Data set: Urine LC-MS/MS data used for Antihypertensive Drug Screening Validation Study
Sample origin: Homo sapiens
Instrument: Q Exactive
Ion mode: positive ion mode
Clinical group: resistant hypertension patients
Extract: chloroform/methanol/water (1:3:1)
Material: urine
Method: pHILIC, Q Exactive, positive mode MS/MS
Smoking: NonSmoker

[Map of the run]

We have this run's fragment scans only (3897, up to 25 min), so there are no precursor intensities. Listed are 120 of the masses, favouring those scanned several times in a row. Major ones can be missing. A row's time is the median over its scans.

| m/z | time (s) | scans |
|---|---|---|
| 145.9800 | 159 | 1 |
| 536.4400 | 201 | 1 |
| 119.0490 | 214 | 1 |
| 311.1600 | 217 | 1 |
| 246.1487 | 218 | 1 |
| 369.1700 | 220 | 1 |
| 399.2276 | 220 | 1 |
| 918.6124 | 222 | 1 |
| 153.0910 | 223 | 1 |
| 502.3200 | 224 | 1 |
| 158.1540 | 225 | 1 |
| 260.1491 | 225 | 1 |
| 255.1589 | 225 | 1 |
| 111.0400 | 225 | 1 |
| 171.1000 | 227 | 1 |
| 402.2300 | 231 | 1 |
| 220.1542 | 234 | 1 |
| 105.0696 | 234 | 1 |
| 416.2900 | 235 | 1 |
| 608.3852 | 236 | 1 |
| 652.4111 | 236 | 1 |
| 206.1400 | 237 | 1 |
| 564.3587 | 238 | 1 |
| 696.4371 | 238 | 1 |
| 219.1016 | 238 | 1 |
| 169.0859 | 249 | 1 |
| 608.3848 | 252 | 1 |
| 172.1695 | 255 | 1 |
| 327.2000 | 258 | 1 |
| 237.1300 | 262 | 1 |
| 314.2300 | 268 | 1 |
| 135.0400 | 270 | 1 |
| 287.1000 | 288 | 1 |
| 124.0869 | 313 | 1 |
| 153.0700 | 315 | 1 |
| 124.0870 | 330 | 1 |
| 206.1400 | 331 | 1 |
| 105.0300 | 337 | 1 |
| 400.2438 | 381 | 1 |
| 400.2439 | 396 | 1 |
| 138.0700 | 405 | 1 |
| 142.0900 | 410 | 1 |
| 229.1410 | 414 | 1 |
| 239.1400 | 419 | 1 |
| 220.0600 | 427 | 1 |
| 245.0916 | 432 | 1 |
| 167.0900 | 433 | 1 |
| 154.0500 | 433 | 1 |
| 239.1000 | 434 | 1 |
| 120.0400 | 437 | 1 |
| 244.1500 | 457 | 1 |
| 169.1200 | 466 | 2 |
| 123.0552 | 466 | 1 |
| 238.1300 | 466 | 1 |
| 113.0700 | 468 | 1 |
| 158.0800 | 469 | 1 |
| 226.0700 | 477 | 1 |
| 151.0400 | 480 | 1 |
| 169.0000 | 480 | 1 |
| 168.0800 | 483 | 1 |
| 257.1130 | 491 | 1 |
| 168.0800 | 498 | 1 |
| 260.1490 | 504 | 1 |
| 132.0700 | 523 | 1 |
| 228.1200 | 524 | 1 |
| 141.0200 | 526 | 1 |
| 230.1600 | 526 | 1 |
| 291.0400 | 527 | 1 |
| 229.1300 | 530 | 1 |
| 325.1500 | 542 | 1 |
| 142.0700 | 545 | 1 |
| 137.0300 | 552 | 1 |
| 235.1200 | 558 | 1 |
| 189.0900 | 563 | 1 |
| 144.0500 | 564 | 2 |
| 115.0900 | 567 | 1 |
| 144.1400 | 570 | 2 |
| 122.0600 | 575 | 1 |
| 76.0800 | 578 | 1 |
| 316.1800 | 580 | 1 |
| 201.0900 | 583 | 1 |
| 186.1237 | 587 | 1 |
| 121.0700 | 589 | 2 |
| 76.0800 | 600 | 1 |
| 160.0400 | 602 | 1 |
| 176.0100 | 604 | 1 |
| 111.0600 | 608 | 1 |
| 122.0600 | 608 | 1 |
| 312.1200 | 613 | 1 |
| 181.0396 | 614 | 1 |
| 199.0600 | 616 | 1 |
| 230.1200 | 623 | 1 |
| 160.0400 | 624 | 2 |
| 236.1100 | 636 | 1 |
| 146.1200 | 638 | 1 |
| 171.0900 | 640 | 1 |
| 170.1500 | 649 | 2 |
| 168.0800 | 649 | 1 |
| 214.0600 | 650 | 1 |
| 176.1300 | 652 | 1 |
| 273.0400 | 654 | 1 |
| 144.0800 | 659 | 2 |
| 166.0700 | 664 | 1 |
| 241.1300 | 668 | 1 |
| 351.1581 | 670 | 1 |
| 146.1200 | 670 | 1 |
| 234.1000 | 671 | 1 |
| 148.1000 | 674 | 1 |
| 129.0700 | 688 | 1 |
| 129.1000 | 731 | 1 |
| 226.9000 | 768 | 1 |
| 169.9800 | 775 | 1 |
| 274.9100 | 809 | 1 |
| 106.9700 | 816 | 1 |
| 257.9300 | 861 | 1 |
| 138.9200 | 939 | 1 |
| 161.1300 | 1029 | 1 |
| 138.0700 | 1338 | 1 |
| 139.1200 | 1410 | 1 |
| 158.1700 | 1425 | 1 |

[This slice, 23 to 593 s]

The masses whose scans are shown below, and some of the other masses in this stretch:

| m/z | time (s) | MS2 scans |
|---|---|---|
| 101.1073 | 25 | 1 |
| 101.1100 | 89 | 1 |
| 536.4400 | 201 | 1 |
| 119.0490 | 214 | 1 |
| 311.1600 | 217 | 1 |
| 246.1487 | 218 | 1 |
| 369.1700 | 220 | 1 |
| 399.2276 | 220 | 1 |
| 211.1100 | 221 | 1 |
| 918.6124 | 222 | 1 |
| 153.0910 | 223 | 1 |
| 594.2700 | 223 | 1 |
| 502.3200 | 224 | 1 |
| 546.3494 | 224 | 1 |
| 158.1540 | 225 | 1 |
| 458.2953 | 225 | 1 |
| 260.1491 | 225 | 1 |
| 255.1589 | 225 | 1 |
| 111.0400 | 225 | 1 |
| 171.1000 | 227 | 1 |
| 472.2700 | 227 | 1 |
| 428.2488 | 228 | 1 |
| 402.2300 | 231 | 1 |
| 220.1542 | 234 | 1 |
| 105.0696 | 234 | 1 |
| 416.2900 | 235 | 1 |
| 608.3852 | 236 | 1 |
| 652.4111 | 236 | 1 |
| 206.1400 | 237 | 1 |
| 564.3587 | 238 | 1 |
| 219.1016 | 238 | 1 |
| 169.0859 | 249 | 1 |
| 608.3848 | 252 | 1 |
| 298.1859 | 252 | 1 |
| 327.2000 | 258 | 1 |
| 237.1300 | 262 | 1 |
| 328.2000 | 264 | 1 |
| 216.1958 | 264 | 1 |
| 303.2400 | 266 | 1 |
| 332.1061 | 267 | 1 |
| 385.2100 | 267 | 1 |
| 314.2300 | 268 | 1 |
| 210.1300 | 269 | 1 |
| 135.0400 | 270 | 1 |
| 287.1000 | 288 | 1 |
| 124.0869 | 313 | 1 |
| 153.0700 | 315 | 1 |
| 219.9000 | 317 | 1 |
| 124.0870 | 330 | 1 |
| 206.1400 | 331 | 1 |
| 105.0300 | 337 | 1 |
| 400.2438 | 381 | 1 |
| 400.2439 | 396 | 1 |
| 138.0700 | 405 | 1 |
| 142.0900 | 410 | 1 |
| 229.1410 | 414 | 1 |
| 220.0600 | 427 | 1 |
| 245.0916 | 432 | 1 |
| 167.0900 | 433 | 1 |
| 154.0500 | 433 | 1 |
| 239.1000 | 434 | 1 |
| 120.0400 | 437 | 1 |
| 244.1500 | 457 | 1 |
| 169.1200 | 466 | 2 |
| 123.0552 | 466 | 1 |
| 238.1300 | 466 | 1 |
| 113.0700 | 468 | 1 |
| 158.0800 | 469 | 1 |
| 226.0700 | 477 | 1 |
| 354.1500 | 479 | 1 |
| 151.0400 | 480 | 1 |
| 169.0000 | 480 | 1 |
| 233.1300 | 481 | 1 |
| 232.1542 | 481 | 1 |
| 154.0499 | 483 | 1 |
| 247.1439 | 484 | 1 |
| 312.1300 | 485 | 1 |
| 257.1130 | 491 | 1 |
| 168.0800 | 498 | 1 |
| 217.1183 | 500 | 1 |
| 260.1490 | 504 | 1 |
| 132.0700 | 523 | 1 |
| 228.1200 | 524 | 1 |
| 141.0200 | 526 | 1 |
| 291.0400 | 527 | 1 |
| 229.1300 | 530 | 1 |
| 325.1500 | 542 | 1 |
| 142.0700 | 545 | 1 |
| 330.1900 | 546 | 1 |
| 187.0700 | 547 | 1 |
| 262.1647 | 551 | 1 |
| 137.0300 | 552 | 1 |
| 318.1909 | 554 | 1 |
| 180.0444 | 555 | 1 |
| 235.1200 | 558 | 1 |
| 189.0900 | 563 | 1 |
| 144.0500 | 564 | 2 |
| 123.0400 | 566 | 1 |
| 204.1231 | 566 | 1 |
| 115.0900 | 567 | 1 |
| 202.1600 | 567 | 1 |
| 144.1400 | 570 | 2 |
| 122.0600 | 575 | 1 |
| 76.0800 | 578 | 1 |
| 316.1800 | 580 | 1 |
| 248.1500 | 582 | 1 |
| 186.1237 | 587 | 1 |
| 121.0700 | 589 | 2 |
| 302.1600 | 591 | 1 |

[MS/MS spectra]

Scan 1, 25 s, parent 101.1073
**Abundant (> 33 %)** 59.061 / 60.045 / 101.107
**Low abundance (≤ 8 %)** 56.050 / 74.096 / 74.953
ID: Low-mass fragments fit 74.096 C4H12N+, 59.061 C2H7N2+, 56.050 C3H6N+. Formula: undetermined. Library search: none.

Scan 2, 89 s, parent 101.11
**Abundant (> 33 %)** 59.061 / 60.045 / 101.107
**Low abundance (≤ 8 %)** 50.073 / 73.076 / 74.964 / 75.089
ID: Formula: undetermined. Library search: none.

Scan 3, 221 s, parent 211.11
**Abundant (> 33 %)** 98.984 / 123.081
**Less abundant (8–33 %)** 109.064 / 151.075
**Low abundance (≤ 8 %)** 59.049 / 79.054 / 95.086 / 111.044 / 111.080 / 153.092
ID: Low-mass fragments fit 123.081 C8H11O+, 109.064 C7H9O+. Formula: undetermined. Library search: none.

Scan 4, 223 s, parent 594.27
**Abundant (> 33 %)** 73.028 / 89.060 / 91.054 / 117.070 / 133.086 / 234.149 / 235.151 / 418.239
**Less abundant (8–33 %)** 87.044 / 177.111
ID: Low-mass fragments fit 133.086 C6H13O3+, 117.070 C9H9+, 91.054 C7H7+, 89.060 C4H9O2+, 87.044 C4H7O2+, 73.028 C3H5O2+. Often a marker: 133.086 (polyethylene glycol unit), 91.054 (benzyl or tropylium), 89.060 (polyethylene glycol unit); isomers are possible. Formula: undetermined. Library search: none.

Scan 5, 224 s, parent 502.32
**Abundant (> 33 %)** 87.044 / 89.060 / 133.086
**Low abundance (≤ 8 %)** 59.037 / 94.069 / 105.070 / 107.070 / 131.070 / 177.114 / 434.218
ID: Low-mass fragments fit 133.086 C6H13O3+, 131.070 C6H11O3+, 105.070 C8H9+, 89.060 C4H9O2+, 87.044 C4H7O2+. Often a marker: 133.086 (polyethylene glycol unit), 89.060 (polyethylene glycol unit); isomers are possible. Formula: undetermined. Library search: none.

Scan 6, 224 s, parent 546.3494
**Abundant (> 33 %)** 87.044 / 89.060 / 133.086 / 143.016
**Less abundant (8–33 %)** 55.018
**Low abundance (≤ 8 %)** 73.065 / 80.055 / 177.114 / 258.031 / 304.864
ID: Low-mass fragments fit 133.086 C6H13O3+, 89.060 C4H9O2+, 87.044 C4H7O2+, 73.065 C4H9O+, 55.018 C3H3O+. Often a marker: 133.086 (polyethylene glycol unit), 89.060 (polyethylene glycol unit); isomers are possible. Formula: undetermined. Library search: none.

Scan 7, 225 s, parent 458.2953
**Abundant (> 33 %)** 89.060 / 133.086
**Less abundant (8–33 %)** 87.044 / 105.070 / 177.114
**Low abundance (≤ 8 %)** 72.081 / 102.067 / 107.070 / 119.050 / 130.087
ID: Low-mass fragments fit 133.086 C6H13O3+, 105.070 C8H9+, 89.060 C4H9O2+, 87.044 C4H7O2+. Often a marker: 133.086 (polyethylene glycol unit), 89.060 (polyethylene glycol unit); isomers are possible. Formula: undetermined. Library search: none.

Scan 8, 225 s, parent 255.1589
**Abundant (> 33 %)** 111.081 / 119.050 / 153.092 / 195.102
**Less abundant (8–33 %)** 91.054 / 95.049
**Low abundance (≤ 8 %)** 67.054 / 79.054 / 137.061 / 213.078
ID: Low-mass fragments fit 91.054 C7H7+, 79.054 C6H7+. Often a marker: 91.054 (benzyl or tropylium); isomers are possible. Formula: undetermined. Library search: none.

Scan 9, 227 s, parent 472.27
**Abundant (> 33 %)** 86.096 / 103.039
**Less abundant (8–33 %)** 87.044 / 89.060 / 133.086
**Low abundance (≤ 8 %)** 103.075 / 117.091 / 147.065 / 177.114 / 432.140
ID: Low-mass fragments fit 133.086 C6H13O3+, 103.039 C4H7O3+, 89.060 C4H9O2+, 87.044 C4H7O2+, 86.096 C5H12N+. Often a marker: 86.096 (leucine or isoleucine immonium); isomers are possible. Formula: undetermined. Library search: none.

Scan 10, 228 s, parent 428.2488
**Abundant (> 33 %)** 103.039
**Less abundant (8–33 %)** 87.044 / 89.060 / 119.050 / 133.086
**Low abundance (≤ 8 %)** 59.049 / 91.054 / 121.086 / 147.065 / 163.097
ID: Low-mass fragments fit 147.065 C6H11O4+, 133.086 C6H13O3+, 103.039 C4H7O3+, 91.054 C7H7+, 89.060 C4H9O2+, 87.044 C4H7O2+. Formula: undetermined. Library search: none.

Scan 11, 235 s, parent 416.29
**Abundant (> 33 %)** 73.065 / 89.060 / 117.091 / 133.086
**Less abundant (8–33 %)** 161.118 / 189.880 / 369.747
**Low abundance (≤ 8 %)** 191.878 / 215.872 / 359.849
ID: Low-mass fragments fit 133.086 C6H13O3+, 117.091 C6H13O2+, 89.060 C4H9O2+, 73.065 C4H9O+. Often a marker: 133.086 (polyethylene glycol unit), 89.060 (polyethylene glycol unit); isomers are possible. Formula: undetermined. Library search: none.

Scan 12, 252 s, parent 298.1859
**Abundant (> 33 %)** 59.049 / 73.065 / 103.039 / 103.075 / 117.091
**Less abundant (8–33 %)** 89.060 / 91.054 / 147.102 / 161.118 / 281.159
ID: Low-mass fragments fit 117.091 C6H13O2+, 103.075 C5H11O2+, 91.054 C7H7+, 89.060 C4H9O2+, 73.065 C4H9O+, 59.049 C3H7O+. Formula: undetermined. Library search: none.

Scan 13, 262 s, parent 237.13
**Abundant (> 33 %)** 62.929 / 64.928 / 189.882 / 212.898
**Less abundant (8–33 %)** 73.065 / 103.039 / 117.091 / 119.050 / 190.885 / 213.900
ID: Low-mass fragments fit 73.065 C4H9O+. Formula: undetermined. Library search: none.

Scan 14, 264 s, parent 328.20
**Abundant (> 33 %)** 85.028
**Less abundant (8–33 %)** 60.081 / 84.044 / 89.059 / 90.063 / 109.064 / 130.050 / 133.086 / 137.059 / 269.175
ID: Low-mass fragments fit 133.086 C6H13O3+, 89.059 C4H9O2+, 85.028 C4H5O2+, 84.044 C4H6NO+, 60.081 C3H10N+. Often a marker: 133.086 (polyethylene glycol unit), 89.059 (polyethylene glycol unit), 85.028 (the acylcarnitine marker); isomers are possible. Formula: undetermined. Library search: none.

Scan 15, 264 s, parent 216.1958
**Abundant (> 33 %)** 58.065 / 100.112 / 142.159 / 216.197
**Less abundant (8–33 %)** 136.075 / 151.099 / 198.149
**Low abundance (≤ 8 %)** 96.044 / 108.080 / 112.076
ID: Low-mass fragments fit 142.159 C9H20N+, 100.112 C6H14N+, 58.065 C3H8N+. Formula: undetermined. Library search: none.

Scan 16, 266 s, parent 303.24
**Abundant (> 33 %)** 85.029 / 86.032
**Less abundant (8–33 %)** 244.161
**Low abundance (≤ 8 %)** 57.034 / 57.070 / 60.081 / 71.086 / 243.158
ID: Low-mass fragments fit 85.029 C4H5O2+, 60.081 C3H10N+. Often a marker: 85.029 (the acylcarnitine marker); isomers are possible. Formula: undetermined. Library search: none.

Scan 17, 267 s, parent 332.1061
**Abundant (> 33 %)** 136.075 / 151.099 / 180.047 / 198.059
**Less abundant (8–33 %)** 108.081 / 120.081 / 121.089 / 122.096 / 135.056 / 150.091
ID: Low-mass fragments fit 150.091 C9H12NO+, 136.075 C8H10NO+, 122.096 C8H12N+, 120.081 C8H10N+, 108.081 C7H10N+. Often a marker: 136.075 (tyrosine immonium); isomers are possible. Formula: undetermined. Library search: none.

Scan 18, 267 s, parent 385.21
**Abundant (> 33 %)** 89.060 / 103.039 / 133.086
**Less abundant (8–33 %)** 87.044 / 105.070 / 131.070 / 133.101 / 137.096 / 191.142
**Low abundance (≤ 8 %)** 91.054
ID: Low-mass fragments fit 137.096 C9H13O+, 133.101 C10H13+, 133.086 C6H13O3+, 131.070 C6H11O3+, 105.070 C8H9+, 103.039 C4H7O3+, 91.054 C7H7+, 89.060 C4H9O2+, 87.044 C4H7O2+. Often a marker: 133.086 (polyethylene glycol unit), 89.060 (polyethylene glycol unit); isomers are possible. Formula: undetermined. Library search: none.

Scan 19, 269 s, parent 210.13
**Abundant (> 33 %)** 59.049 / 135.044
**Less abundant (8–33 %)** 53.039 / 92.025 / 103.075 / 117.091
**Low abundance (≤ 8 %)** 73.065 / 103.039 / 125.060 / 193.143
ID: Low-mass fragments fit 53.039 C4H5+. Formula: undetermined. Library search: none.

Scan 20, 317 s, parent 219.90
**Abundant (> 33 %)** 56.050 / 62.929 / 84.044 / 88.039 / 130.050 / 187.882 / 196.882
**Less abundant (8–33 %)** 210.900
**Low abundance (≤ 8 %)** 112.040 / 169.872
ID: Formula: undetermined. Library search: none.

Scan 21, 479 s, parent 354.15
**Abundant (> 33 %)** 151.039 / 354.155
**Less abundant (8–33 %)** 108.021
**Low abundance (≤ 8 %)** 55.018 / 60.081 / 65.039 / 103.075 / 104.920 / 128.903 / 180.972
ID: Low-mass fragments fit 65.039 C5H5+. Formula: undetermined. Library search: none.

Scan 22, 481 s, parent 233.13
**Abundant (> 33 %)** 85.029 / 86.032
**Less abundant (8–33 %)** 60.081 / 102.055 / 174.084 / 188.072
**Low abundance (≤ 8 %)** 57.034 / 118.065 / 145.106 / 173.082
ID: Low-mass fragments fit 118.065 C8H8N+, 102.055 C4H8NO2+, 85.029 C4H5O2+, 60.081 C3H10N+. Often a marker: 85.029 (the acylcarnitine marker); isomers are possible. Formula: undetermined. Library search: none.

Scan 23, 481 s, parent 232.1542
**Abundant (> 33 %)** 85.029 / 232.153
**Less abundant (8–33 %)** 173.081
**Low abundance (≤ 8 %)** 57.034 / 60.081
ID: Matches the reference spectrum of CAR 4:0: C11H22NO4, ion [M]+. (acylcarnitine).
Annotated peaks: 57.034: C3H5O+; 60.081: C3H10N+; 85.029: C4H5O2+; 173.081: C8H13O4+ loss of C3H9N; 232.153: C11H22NO4+ precursor

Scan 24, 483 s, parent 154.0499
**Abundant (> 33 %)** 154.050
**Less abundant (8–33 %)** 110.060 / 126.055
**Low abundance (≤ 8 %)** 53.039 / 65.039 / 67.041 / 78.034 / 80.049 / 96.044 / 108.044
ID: Neutral formula C7H7NO3 ([M+H]+); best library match 1-Methyl-6-oxo-1,6-dihydropyridine-3-carboxylic acid, SMILES Cn1cc(C(=O)O)ccc1=O. No standard was run, so an isomer is possible. Class: Pyridines and derivatives.
Annotated peaks: 53.039: C4H5+; 65.039: C5H5+ loss of C2H3NO3; 78.034: C5H4N+ loss of C2H4O3; 80.049: C5H6N+ loss of C2H2O3; 96.044: C5H6NO+ loss of C2H2O2; 108.044: C6H6NO+ loss of CH2O2; 110.060: C6H8NO+ loss of CO2; 126.055: C6H8NO2+ loss of CO; 154.050: C7H8NO3+ precursor

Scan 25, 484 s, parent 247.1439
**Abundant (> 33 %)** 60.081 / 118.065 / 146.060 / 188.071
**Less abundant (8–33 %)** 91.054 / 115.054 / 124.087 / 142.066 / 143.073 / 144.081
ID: Neutral formula C14H18N2O2 ([M+H]+); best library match Hypaphorine, SMILES C[N+](C)(C)C(Cc1c[nH]c2ccccc12)C(=O)[O-]. Compound class: Organic acids and derivatives / Carboxylic acids and derivatives.
Annotated peaks: 60.081: C3H10N+ protonated trimethylamine; 91.054: C7H7+; 115.054: C9H7+; 118.065: C8H8N+ (piece *c1c[nH]c2ccccc12); 142.066: C10H8N+; 143.073: C10H9N+•; 144.081: C10H10N+; 146.060: C9H8NO+; 188.071: C11H10NO2+ loss of C3H9N

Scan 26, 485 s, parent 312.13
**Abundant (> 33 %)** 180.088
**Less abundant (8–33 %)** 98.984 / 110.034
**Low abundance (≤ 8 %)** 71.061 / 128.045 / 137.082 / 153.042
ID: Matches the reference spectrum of N2,N2-Dimethylguanosine. Formula C12H17N5O5, ion [M+H]+, structure OC1C(O)C(CO)OC1n1cnc2c(=O)nc(N(C)C)[nH]c21. Compound class: Purine nucleosides.
Annotated peaks: 71.061: C3H7N2+; 110.034: C4H4N3O+; 128.045: C4H6N3O2+; 137.082: C6H9N4+; 153.042: C5H5N4O2+; 180.088: C7H10N5O+ (piece *n1cnc2c(=O)nc(N(C)C)[nH]c21)

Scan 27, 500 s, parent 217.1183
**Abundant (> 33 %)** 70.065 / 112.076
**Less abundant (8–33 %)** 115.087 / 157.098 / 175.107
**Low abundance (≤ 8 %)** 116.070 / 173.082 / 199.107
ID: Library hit: 2,5-Bis(acetylamino)pentanoic acid; C9H16N2O4; [M+H]+; CC(=O)NCCCC(NC(C)=O)C(=O)O. Belongs to Organic acids and derivatives > Carboxylic acids and derivatives.
Annotated peaks: 70.065: C4H8N+; 112.076: C6H10NO+; 115.087: C5H11N2O+; 116.070: C5H10NO2+; 157.098: C7H13N2O2+ loss of C2H4O2; 175.107: C7H15N2O3+ loss of C2H2O; 199.107: C9H15N2O3+ loss of H2O

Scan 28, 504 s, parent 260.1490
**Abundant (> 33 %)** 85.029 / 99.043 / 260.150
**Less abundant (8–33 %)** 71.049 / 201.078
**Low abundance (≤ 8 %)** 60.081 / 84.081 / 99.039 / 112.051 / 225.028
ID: Level 3: CAR 5:1;O | C12H21NO5 | [M+H]+.
Annotated peaks: 60.081: C3H10N+; 71.049: C4H7O+; 84.081: C5H10N+; 85.029: C4H5O2+; 99.043: C5H7O2+; 260.150: C12H22NO5+ precursor

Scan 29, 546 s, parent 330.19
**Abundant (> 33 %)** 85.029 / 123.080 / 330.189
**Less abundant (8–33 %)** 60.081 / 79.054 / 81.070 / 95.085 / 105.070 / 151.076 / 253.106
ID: Fragments are those of a acylcarnitine. Mass fits CAR 9:2;O2, C16H27NO6, as [M+H]+. The places of the oxygens and of any double bond are not determined.
Annotated peaks: 60.081: C3H10N+; 79.054: C6H7+; 81.070: C6H9+; 85.029: C4H5O2+; 95.085: C7H11+; 105.070: C8H9+; 123.080: C8H11O+; 151.076: C9H11O2+; 330.189: C16H28NO6+ precursor

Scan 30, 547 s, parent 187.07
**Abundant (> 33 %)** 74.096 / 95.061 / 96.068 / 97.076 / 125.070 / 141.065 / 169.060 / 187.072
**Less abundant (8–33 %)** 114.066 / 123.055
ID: Low-mass fragments fit 97.076 C5H9N2+, 95.061 C5H7N2+. Formula: undetermined. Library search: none.

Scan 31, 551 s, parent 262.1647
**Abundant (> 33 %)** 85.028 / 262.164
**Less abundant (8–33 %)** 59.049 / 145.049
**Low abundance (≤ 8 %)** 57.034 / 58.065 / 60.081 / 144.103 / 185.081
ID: [M+H]+ of CAR 5:0;O, C12H23NO5 (rule-based lipid annotation). The places of the oxygens and of any double bond are not determined.
Annotated peaks: 59.049: C3H7O+; 60.081: C3H10N+; 85.028: C4H5O2+; 145.049: C6H9O4+; 262.164: C12H24NO5+ precursor

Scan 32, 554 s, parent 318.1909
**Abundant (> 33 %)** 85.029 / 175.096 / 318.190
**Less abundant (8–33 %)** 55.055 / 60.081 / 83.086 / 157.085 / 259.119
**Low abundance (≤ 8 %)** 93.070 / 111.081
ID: Suberoyl-L-carnitine, C15H27NO6, [M+H]+, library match (level 2). SMILES C(=O)(O)CCCCCCC(=O)OC(CCC(=O)[O-])[N+](C)(C)C Regioisomers cannot be ruled out by MS2.
Annotated peaks: 60.081: C3H10N+ protonated trimethylamine; 83.086: C6H11+; 85.029: C4H5O2+; 111.081: C7H11O+; 157.085: C8H13O3+ (piece *C(=O)CCCCCCC(=O)O); 175.096: C8H15O4+ (piece *OC(=O)CCCCCCC(=O)O); 318.190: C15H28NO6+ precursor

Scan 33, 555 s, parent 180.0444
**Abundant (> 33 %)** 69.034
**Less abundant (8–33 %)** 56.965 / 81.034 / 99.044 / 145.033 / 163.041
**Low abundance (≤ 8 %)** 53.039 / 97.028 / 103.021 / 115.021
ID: Low-mass fragments fit 53.039 C4H5+. Formula: undetermined. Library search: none.

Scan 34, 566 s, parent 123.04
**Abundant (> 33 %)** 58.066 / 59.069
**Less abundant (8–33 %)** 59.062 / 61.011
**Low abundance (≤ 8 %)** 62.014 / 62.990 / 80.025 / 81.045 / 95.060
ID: Low-mass fragments fit 80.025 C3H2N3+. Formula: undetermined. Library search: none.

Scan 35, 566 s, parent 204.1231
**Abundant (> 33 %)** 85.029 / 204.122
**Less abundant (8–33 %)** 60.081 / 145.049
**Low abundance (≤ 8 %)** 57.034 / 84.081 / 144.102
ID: Acetylcarnitine, C9H17NO4, [M+H]+, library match (level 2). SMILES CC(=O)OC(CC(=O)[O-])C[N+](C)(C)C Lipid shorthand: CAR 2:0. A positional isomer or stereoisomer could give the same spectrum. Compound class: Lipids and lipid-like molecules > Fatty Acyls.
Annotated peaks: 57.034: C3H5O+; 60.081: C3H10N+ protonated trimethylamine; 84.081: C5H10N+; 85.029: C4H5O2+ acylcarnitine marker; 144.102: C7H14NO2+ loss of C2H4O2; 145.049: C6H9O4+ loss of C3H9N; 204.122: C9H18NO4+ precursor

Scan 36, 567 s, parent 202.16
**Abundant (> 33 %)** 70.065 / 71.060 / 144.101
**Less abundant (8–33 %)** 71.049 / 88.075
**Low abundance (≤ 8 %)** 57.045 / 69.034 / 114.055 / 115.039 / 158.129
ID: Low-mass fragments fit 70.065 C4H8N+. Often a marker: 70.065 (proline immonium); isomers are possible. Formula: undetermined. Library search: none.

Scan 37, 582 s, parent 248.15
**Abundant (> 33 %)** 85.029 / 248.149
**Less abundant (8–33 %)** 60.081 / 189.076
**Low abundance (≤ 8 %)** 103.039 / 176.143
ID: acylcarnitine; CAR 4:0;O; C11H21NO5; [M+H]+.
Annotated peaks: 60.081: C3H10N+; 85.029: C4H5O2+; 103.039: C4H7O3+; 189.076: C8H13O5+ loss of C3H9N; 248.149: C11H22NO5+ precursor

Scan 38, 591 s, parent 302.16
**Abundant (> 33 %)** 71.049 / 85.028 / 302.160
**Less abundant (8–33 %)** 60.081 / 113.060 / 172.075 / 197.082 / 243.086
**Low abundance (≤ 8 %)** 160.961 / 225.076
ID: [M+H]+ of CAR 7:2;O2, C14H23NO6 (rule-based lipid annotation). The places of the oxygens and of any double bond are not determined.
Annotated peaks: 60.081: C3H10N+; 71.049: C4H7O+; 85.028: C4H5O2+; 113.060: C6H9O2+; 172.075: C11H10NO+; 197.082: C10H13O4+; 225.076: C11H13O5+; 243.086: C11H15O6+ loss of C3H9N; 302.160: C14H24NO6+ precursor

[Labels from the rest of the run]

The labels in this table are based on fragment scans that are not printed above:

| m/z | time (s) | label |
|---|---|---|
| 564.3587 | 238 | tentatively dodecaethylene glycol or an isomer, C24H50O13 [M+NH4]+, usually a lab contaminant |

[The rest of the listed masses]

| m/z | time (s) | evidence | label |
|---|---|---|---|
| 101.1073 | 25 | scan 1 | unassigned |
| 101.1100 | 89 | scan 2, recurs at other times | unassigned (perhaps background, or a peak's tail) |
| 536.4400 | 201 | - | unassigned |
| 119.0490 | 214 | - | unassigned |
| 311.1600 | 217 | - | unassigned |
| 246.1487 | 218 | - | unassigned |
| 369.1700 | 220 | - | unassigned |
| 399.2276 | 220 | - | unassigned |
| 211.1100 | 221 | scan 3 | unassigned |
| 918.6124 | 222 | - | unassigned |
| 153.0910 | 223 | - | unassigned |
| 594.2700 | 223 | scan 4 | unassigned |
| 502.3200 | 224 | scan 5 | unassigned |
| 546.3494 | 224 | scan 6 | unassigned |
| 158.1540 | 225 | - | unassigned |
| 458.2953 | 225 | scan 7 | unassigned |
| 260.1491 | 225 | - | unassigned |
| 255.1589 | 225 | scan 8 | unassigned |
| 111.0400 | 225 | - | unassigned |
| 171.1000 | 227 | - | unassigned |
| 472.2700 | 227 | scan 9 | unassigned |
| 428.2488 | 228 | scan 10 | unassigned |
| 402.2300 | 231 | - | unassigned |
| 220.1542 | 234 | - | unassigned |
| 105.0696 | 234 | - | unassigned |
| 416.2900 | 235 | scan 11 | unassigned |
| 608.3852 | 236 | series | probably a PEG-type polymer or detergent, one of a series 44.026 Da apart in neutral mass |
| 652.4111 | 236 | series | probably a PEG-type polymer or detergent, one of a series 44.026 Da apart in neutral mass |
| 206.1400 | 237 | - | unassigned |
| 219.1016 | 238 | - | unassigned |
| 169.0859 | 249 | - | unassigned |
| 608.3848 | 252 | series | probably a PEG-type polymer or detergent, one of a series 44.026 Da apart in neutral mass |
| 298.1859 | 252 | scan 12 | unassigned |
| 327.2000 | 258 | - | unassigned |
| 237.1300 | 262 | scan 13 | unassigned |
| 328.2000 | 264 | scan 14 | unassigned |
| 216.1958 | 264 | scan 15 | unassigned |
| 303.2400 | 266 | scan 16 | unassigned |
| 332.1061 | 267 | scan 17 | unassigned |
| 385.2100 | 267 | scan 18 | unassigned |
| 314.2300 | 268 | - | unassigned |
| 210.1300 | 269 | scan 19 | unassigned |
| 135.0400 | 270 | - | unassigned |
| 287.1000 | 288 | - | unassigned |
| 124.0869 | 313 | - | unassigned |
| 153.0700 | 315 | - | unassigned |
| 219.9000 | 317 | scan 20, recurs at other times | unassigned (perhaps background, or a peak's tail) |
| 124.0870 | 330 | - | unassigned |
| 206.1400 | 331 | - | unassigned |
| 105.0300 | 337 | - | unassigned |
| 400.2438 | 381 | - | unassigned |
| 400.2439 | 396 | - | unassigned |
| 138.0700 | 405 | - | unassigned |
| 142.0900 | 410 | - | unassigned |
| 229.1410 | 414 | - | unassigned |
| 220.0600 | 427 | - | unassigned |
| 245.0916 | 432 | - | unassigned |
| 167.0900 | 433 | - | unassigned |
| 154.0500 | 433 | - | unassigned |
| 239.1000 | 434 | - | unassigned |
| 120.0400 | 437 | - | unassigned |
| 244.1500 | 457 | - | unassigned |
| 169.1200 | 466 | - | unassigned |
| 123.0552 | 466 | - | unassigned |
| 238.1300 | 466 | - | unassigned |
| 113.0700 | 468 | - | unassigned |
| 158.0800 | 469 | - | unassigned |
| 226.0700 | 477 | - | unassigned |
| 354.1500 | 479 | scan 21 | unassigned |
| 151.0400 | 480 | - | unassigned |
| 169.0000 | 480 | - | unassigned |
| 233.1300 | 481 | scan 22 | unassigned |
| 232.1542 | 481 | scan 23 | putatively CAR 4:0, C11H22NO4 [M]+ |
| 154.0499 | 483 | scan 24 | putatively 1-Methyl-6-oxo-1,6-dihydropyridine-3-carboxylic acid, C7H7NO3 [M+H]+ |
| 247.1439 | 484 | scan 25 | putatively Hypaphorine, C14H18N2O2 [M+H]+ |
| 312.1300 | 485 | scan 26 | putatively N2,N2-Dimethylguanosine, C12H17N5O5 [M+H]+ |
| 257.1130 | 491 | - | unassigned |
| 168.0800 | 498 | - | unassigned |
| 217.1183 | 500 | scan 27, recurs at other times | putatively 2,5-Bis(acetylamino)pentanoic acid, C9H16N2O4 [M+H]+ (perhaps background, or a peak's tail) |
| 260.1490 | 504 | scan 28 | CAR 5:1;O, C12H21NO5 [M+H]+ |
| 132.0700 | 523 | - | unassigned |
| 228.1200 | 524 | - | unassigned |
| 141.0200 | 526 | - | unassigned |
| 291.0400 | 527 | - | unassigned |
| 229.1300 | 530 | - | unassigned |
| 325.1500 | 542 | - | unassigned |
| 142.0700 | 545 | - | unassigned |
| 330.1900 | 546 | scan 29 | CAR 9:2;O2, C16H27NO6 [M+H]+ |
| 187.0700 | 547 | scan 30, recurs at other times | unassigned (perhaps background, or a peak's tail) |
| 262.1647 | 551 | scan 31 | CAR 5:0;O, C12H23NO5 [M+H]+ |
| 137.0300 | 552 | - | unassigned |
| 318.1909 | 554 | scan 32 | putatively Suberoyl-L-carnitine, C15H27NO6 [M+H]+ |
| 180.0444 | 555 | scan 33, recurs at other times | unassigned (perhaps background, or a peak's tail) |
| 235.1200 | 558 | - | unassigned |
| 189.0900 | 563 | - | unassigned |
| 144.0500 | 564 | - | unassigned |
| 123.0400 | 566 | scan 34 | unassigned |
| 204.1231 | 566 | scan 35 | putatively Acetylcarnitine, C9H17NO4 [M+H]+ |
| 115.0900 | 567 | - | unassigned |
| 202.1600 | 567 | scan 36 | unassigned |
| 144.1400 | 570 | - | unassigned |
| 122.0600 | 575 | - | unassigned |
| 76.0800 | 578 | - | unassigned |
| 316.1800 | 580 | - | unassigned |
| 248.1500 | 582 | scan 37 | CAR 4:0;O, C11H21NO5 [M+H]+ |
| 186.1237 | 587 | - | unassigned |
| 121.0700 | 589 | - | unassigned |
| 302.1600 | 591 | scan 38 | CAR 7:2;O2, C14H23NO6 [M+H]+ |